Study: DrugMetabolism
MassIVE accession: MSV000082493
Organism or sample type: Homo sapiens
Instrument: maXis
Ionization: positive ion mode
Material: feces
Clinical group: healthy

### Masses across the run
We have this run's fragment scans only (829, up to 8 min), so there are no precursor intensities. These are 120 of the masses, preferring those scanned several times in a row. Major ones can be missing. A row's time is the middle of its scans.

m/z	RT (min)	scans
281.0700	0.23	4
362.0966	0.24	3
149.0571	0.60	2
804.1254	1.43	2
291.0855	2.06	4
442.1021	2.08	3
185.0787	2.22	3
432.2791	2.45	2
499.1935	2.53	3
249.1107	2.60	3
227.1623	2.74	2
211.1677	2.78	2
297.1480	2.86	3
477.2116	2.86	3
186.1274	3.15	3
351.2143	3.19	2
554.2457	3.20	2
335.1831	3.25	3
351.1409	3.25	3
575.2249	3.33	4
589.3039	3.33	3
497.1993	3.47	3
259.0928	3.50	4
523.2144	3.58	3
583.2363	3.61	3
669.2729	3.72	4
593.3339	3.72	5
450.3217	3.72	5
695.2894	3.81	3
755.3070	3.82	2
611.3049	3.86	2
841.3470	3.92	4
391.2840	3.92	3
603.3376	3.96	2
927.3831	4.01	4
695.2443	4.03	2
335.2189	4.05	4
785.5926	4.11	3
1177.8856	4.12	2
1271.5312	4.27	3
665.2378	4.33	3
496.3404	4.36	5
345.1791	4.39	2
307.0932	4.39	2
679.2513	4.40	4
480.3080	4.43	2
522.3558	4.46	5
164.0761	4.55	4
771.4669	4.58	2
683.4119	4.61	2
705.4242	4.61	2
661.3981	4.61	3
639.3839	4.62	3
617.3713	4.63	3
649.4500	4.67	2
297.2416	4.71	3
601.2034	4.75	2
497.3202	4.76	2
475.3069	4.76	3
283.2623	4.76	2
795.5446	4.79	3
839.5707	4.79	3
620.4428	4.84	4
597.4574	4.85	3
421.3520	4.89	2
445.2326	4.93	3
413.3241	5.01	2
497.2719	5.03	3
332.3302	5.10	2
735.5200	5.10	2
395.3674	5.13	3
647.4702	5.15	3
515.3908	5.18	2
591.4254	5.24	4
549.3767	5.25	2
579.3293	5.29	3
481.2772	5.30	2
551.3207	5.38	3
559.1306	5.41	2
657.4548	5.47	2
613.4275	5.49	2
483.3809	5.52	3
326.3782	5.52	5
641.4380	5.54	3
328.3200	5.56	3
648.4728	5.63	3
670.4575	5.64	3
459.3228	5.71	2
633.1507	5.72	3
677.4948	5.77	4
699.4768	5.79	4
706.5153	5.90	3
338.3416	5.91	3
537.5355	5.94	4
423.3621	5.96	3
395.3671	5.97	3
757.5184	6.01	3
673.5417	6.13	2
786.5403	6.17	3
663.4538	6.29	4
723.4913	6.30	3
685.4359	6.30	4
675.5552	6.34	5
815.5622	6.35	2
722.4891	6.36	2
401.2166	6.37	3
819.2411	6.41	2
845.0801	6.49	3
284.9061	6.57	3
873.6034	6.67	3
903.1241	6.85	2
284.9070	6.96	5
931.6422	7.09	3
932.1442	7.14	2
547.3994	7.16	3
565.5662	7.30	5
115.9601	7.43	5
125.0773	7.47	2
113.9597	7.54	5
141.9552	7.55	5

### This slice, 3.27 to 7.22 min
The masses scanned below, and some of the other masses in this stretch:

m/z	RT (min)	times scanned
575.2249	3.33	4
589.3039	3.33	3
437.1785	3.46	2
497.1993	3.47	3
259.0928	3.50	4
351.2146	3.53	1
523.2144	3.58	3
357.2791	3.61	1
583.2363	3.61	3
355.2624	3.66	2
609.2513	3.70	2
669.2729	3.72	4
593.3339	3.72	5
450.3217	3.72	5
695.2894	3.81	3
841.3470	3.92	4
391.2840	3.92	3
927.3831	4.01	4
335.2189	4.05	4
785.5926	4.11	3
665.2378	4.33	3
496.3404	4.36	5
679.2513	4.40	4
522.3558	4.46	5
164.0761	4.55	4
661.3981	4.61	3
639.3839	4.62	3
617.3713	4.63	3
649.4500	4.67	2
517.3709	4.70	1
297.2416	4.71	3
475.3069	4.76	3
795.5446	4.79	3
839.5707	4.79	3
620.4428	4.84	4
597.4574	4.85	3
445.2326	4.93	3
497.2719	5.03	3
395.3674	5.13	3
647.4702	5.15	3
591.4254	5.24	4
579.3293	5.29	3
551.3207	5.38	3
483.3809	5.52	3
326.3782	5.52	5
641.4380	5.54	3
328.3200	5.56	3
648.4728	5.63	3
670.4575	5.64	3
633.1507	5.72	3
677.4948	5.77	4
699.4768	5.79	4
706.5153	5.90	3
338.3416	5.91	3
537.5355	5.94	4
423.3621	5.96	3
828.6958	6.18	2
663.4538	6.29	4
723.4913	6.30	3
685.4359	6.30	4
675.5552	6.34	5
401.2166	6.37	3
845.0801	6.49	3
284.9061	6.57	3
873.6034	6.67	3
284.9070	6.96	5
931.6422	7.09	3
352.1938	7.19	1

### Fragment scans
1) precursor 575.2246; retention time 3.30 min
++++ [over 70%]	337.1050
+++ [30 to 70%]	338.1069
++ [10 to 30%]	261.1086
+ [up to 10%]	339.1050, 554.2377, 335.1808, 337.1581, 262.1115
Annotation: Best ion formula, uncertain: C31H36NaO9+. Estimated probability 0.60.

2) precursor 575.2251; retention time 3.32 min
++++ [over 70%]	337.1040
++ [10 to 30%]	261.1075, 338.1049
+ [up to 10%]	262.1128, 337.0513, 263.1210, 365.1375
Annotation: Best ion formula, uncertain: C31H36NaO9+. Estimated probability 0.60.
Peak formulas, by exact mass:
  261.1075 = C13H18NaO4+

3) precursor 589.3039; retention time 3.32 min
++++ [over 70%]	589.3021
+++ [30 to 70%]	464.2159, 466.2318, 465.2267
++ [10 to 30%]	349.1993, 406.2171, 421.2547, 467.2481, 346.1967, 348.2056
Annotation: Best ion formula, uncertain: C33H41N4O6+. This scan alone may not settle the call. Estimated probability 0.73.
Ranked candidates for C33H40N4O6 [M+H]+:
  C=CC1=C(C)C(CC2=NC(=Cc3[nH]c(CC4NC(=O)C(C)=C4CC)c(C)c3CCC(=O)O)C(CCC(=O)O)=C2C)NC1=O: 0.25
  CCC1=C(C)C(C=c2[nH]c(=Cc3[nH]c(CC4NC(=O)C(C)=C4CC)c(C)c3CCC(=O)O)c(CCC(=O)O)c2C)=NC1=O: 0.03
  other: 0.72
Peak formulas, by exact mass:
  348.2056 = C22H26N3O+
  465.2267 = C28H33O6+
  467.2481 = C27H35N2O5+
  589.3021 = precursor

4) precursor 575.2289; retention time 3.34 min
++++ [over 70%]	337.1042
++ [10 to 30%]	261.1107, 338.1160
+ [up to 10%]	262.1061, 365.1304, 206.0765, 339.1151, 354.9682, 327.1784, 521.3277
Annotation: Best ion formula, uncertain: C31H36NaO9+. This scan alone may not settle the call. Estimated probability 0.73.
Peak formulas, by exact mass:
  365.1304 = C20H22NaO5+

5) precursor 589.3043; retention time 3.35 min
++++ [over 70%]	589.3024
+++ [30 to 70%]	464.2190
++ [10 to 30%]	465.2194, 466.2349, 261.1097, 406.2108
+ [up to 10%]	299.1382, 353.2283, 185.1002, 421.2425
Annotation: Best ion formula, uncertain: C33H41N4O6+. This scan alone may not settle the call. Estimated probability 0.73.
Ranked candidates for C33H40N4O6 [M+H]+:
  C=CC1=C(C)C(CC2=NC(=Cc3[nH]c(CC4NC(=O)C(C)=C4CC)c(C)c3CCC(=O)O)C(CCC(=O)O)=C2C)NC1=O: 0.25
  CCC1=C(C)C(C=c2[nH]c(=Cc3[nH]c(CC4NC(=O)C(C)=C4CC)c(C)c3CCC(=O)O)c(CCC(=O)O)c2C)=NC1=O: 0.03
  other: 0.72
Peak formulas, by exact mass:
  299.1382 = C17H19N2O3+
  465.2194 = C30H29N2O3+
  589.3024 = precursor

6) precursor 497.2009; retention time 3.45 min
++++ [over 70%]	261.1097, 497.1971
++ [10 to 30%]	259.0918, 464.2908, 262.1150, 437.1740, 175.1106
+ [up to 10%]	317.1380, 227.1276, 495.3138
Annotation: Best ion formula, uncertain: C22H34NaO11+. This scan alone may not settle the call. Estimated probability 0.72.
Peak formulas, by exact mass:
  175.1106 = C12H15O+
  227.1276 = C12H19O4+
  259.0918 = C13H16NaO4+
  437.1740 = C20H30NaO9+ loss of C2H4O2
  497.1971 = precursor

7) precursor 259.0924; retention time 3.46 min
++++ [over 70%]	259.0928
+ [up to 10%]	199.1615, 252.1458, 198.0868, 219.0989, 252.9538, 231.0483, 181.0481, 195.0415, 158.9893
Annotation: Best ion formula, uncertain: C13H16NaO4+. This scan alone may not settle the call.

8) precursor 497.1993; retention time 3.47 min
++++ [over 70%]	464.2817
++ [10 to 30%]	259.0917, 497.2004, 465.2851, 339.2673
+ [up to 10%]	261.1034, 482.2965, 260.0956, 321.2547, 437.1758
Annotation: Best ion formula, uncertain: C22H34NaO11+. This scan alone may not settle the call. Much of the strong signal is not assigned to this ion.

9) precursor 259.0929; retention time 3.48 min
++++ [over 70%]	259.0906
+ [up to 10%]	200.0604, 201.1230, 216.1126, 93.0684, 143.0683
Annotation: Best ion formula, uncertain: C13H16NaO4+. This scan alone may not settle the call.

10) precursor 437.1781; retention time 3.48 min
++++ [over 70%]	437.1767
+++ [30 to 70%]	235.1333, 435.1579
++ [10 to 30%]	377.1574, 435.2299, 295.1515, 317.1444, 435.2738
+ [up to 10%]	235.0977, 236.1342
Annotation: Best ion formula, uncertain: C20H30NaO9+. This scan alone may not settle the call.

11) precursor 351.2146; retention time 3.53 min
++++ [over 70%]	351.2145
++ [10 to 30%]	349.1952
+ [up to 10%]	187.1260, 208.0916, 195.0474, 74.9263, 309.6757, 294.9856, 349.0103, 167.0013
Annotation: Best ion formula, uncertain: C20H31O5+. This scan alone may not settle the call.

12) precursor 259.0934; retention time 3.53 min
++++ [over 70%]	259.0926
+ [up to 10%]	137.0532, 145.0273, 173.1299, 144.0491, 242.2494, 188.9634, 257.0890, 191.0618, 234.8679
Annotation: Best ion formula, uncertain: C13H16NaO4+. This scan alone may not settle the call.

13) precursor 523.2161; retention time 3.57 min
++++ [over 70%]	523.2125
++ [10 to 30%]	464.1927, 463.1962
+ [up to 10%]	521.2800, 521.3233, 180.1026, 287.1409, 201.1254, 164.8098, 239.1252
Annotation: Best ion formula, uncertain: C24H36NaO11+. This scan alone may not settle the call.

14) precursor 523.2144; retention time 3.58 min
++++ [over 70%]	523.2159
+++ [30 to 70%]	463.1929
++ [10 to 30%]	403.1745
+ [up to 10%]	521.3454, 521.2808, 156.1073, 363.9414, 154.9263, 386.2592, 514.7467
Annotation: Best ion formula, uncertain: C24H36NaO11+. Estimated probability 0.80.
Peak formulas, by exact mass:
  463.1929 = C22H32NaO9+ loss of C2H4O2
  523.2159 = precursor

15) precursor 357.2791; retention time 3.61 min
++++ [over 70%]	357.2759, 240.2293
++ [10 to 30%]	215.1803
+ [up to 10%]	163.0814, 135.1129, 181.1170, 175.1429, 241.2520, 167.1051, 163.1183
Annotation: Best ion formula, uncertain: C24H37O2+. This scan alone may not settle the call.

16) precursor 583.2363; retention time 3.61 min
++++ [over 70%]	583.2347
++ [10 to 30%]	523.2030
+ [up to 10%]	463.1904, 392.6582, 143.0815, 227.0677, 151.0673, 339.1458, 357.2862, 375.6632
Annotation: Best ion formula, uncertain: C26H40NaO13+. This scan alone may not settle the call.

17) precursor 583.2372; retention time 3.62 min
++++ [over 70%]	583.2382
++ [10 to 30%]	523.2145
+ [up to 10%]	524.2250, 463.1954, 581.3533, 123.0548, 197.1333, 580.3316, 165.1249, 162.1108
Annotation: Best ion formula, uncertain: C26H40NaO13+. This scan alone may not settle the call.

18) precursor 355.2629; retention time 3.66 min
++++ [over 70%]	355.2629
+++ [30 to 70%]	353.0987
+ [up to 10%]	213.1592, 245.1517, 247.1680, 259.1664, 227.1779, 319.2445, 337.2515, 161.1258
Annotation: C24H35O2+; most likely C24H38O4 as [M+H-2H2O]+. No structure assigned.

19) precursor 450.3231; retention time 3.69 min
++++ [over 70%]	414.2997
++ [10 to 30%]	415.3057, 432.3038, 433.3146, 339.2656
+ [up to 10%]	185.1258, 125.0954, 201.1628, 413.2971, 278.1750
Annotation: C26H44NO5+; most likely C26H43NO5 as [M+H]+. No structure assigned. Estimated probability 0.90. Likely class: Steroids and steroid derivatives.
Peak formulas, by exact mass:
  125.0954 = C8H13O+
  201.1628 = C15H21+
  278.1750 = C16H24NO3+
  339.2656 = C24H35O+
  414.2997 = C26H40NO3+ loss of 2 H2O

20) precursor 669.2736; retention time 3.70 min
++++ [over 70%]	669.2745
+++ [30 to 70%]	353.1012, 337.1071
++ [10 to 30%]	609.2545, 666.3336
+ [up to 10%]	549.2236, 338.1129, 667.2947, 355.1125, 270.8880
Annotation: Precursor loses C2H4O2 to 609.2545. No confident formula. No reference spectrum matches.

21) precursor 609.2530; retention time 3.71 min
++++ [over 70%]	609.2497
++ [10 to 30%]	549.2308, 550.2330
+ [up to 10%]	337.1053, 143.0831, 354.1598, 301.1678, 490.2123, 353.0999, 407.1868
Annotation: Best ion formula, uncertain: C28H42NaO13+. This scan alone may not settle the call. Estimated probability 0.80.

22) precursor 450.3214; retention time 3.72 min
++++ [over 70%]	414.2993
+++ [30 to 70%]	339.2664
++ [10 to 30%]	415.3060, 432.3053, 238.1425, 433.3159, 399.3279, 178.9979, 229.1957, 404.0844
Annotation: C26H44NO5+; most likely C26H43NO5 as [M+H]+. No structure assigned. Estimated probability 0.89. Likely class: Steroids and steroid derivatives.
Peak formulas, by exact mass:
  229.1957 = C17H25+
  238.1425 = C13H20NO3+
  339.2664 = C24H35O+
  414.2993 = C26H40NO3+ loss of 2 H2O
  432.3053 = C26H42NO4+ loss of H2O

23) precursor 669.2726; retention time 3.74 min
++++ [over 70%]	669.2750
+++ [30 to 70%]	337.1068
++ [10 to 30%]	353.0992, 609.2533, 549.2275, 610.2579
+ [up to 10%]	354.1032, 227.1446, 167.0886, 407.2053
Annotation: Precursor loses C2H4O2 to 609.2533. No confident formula. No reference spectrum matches.

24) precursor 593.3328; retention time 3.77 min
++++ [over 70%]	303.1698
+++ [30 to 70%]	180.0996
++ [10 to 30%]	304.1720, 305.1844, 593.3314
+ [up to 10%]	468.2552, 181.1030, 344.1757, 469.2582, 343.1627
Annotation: Tentatively Urobilinogen, CCC1=C(C)C(Cc2[nH]c(Cc3[nH]c(CC4NC(=O)C(C)=C4CC)c(C)c3CCC(=O)O)c(CCC(=O)O)c2C)NC1=O (C33H44N4O6, [M+H]+). Estimated probability 0.64. Likely class: Tetrapyrroles and derivatives.
Ranked candidates for C33H44N4O6 [M+H]+:
  Urobilinogen, CCC1=C(C)C(Cc2[nH]c(Cc3[nH]c(CC4NC(=O)C(C)=C4CC)c(C)c3CCC(=O)O)c(CCC(=O)O)c2C)NC1=O: 0.64
  CCC1=C(C)C(Cc2[nH]c(Cc3[nH]c(CC4NC(=O)C(CC)=C4C)c(C)c3CCC(=O)O)c(CCC(=O)O)c2C)NC1=O: 0.06
  other: 0.30
Peak formulas, by exact mass:
  305.1844 = C17H25N2O3+
  344.1757 = C22H22N3O+
  468.2552 = C31H34NO3+
  469.2582 = C28H37O6+
  593.3314 = precursor

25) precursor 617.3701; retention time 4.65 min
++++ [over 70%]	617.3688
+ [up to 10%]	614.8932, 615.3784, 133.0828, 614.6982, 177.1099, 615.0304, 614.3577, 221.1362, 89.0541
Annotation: Best ion formula, uncertain: C28H57O14+. This scan alone may not settle the call.

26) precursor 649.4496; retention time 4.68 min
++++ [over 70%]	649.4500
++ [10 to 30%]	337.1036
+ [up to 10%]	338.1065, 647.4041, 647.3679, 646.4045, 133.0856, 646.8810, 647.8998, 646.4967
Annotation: Best ion formula, uncertain: C32H66NaO11+. Another ion of the same compound would help confirm this.

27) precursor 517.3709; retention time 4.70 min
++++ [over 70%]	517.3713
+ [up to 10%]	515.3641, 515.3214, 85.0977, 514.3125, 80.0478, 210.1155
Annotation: Best ion formula, uncertain: C26H54NaO8+. This scan alone may not settle the call.

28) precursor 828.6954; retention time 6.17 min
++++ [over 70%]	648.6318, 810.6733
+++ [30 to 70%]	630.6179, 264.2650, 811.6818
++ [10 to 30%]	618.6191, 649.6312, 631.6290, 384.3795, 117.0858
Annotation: C48H94NO9+; most likely C48H93NO9 as [M+H]+. No structure assigned. Estimated probability 0.93.
Ranked candidates for C48H93NO9 [M+H]+:
  CCCCCCCCCCCCCC=CC(O)C(COC1OC(CO)C(O)C(O)C1O)NC(=O)OCCCCCCCCCCCCCCCCCCCCCCC: 0.10
  other: 0.90
Peak formulas, by exact mass:
  264.2650 = C18H34N+
  384.3795 = C24H50NO2+
  618.6191 = C41H80NO2+
  630.6179 = C42H80NO2+
  648.6318 = C42H82NO3+
  649.6312 = C46H81O+
  810.6733 = C48H92NO8+ loss of H2O

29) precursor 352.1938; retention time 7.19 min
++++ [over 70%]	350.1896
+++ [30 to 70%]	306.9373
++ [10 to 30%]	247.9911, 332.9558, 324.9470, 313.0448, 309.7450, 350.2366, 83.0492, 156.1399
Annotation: No confident formula. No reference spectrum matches.

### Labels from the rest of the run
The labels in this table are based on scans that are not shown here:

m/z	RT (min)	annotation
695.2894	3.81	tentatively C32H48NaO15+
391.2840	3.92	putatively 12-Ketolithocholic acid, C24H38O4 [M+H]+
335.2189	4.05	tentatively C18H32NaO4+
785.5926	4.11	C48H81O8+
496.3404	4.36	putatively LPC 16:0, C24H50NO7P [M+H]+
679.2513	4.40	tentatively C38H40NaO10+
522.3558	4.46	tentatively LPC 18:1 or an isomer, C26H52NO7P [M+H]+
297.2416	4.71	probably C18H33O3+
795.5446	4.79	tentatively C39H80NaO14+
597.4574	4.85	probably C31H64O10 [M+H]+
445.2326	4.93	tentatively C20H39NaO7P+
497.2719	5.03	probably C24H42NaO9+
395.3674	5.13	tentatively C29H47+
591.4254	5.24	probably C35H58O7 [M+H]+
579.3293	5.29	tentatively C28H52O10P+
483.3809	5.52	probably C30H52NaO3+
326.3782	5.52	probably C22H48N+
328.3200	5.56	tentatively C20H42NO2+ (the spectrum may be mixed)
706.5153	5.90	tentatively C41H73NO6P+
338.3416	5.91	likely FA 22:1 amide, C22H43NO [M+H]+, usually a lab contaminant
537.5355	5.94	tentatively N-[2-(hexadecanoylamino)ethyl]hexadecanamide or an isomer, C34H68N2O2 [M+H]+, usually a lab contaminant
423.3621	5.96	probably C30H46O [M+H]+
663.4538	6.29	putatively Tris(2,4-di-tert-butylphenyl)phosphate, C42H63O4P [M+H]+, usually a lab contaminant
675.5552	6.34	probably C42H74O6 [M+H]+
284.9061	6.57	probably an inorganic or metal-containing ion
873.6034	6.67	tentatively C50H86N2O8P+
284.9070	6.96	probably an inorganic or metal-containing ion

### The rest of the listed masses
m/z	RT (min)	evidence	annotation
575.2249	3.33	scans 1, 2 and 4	tentatively C31H36NaO9+
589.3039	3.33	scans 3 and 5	tentatively C33H41N4O6+
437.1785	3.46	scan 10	tentatively C20H30NaO9+
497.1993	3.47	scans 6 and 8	tentatively C22H34NaO11+
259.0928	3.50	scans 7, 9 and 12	tentatively C13H16NaO4+
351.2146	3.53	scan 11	tentatively C20H31O5+
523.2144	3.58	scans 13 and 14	tentatively C24H36NaO11+
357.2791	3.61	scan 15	tentatively C24H37O2+
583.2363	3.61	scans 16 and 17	tentatively C26H40NaO13+
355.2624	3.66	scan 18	probably C24H38O4 [M+H-2H2O]+
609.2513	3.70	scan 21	tentatively C28H42NaO13+
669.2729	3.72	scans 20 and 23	unlabelled
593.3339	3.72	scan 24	tentatively Urobilinogen, C33H44N4O6 [M+H]+
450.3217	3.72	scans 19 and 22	probably C26H43NO5 [M+H]+
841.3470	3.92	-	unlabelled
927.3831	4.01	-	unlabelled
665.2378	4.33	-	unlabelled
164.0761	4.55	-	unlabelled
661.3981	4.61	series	likely a PEG-type polymer or detergent, in a series with steps of C2H4O
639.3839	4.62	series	likely a PEG-type polymer or detergent, in a series with steps of C2H4O
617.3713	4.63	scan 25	tentatively C28H57O14+, in a PEG-type series, so probably a contaminant
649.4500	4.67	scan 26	tentatively C32H66NaO11+
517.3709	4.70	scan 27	tentatively C26H54NaO8+
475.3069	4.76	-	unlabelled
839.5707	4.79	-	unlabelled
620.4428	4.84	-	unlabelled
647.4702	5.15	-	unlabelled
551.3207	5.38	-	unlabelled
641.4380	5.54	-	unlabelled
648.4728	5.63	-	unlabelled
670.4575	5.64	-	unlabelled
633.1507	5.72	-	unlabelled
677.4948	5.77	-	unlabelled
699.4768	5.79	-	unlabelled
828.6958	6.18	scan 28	probably C48H93NO9 [M+H]+
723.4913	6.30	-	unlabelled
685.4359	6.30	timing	probably [M+Na]+ of the molecule that gives 663.4538 (putatively Tris(2,4-di-tert-butylphenyl)phosphate), usually a lab contaminant
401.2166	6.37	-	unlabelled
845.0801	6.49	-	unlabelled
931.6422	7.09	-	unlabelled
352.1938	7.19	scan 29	unlabelled

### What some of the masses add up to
- At 6.29 min, 2 masses probably come from one molecule, putatively Tris(2,4-di-tert-butylphenyl)phosphate (C42H63O4P), usually a lab contaminant: 663.4538 [M+H]+ and 685.4359 [M+Na]+.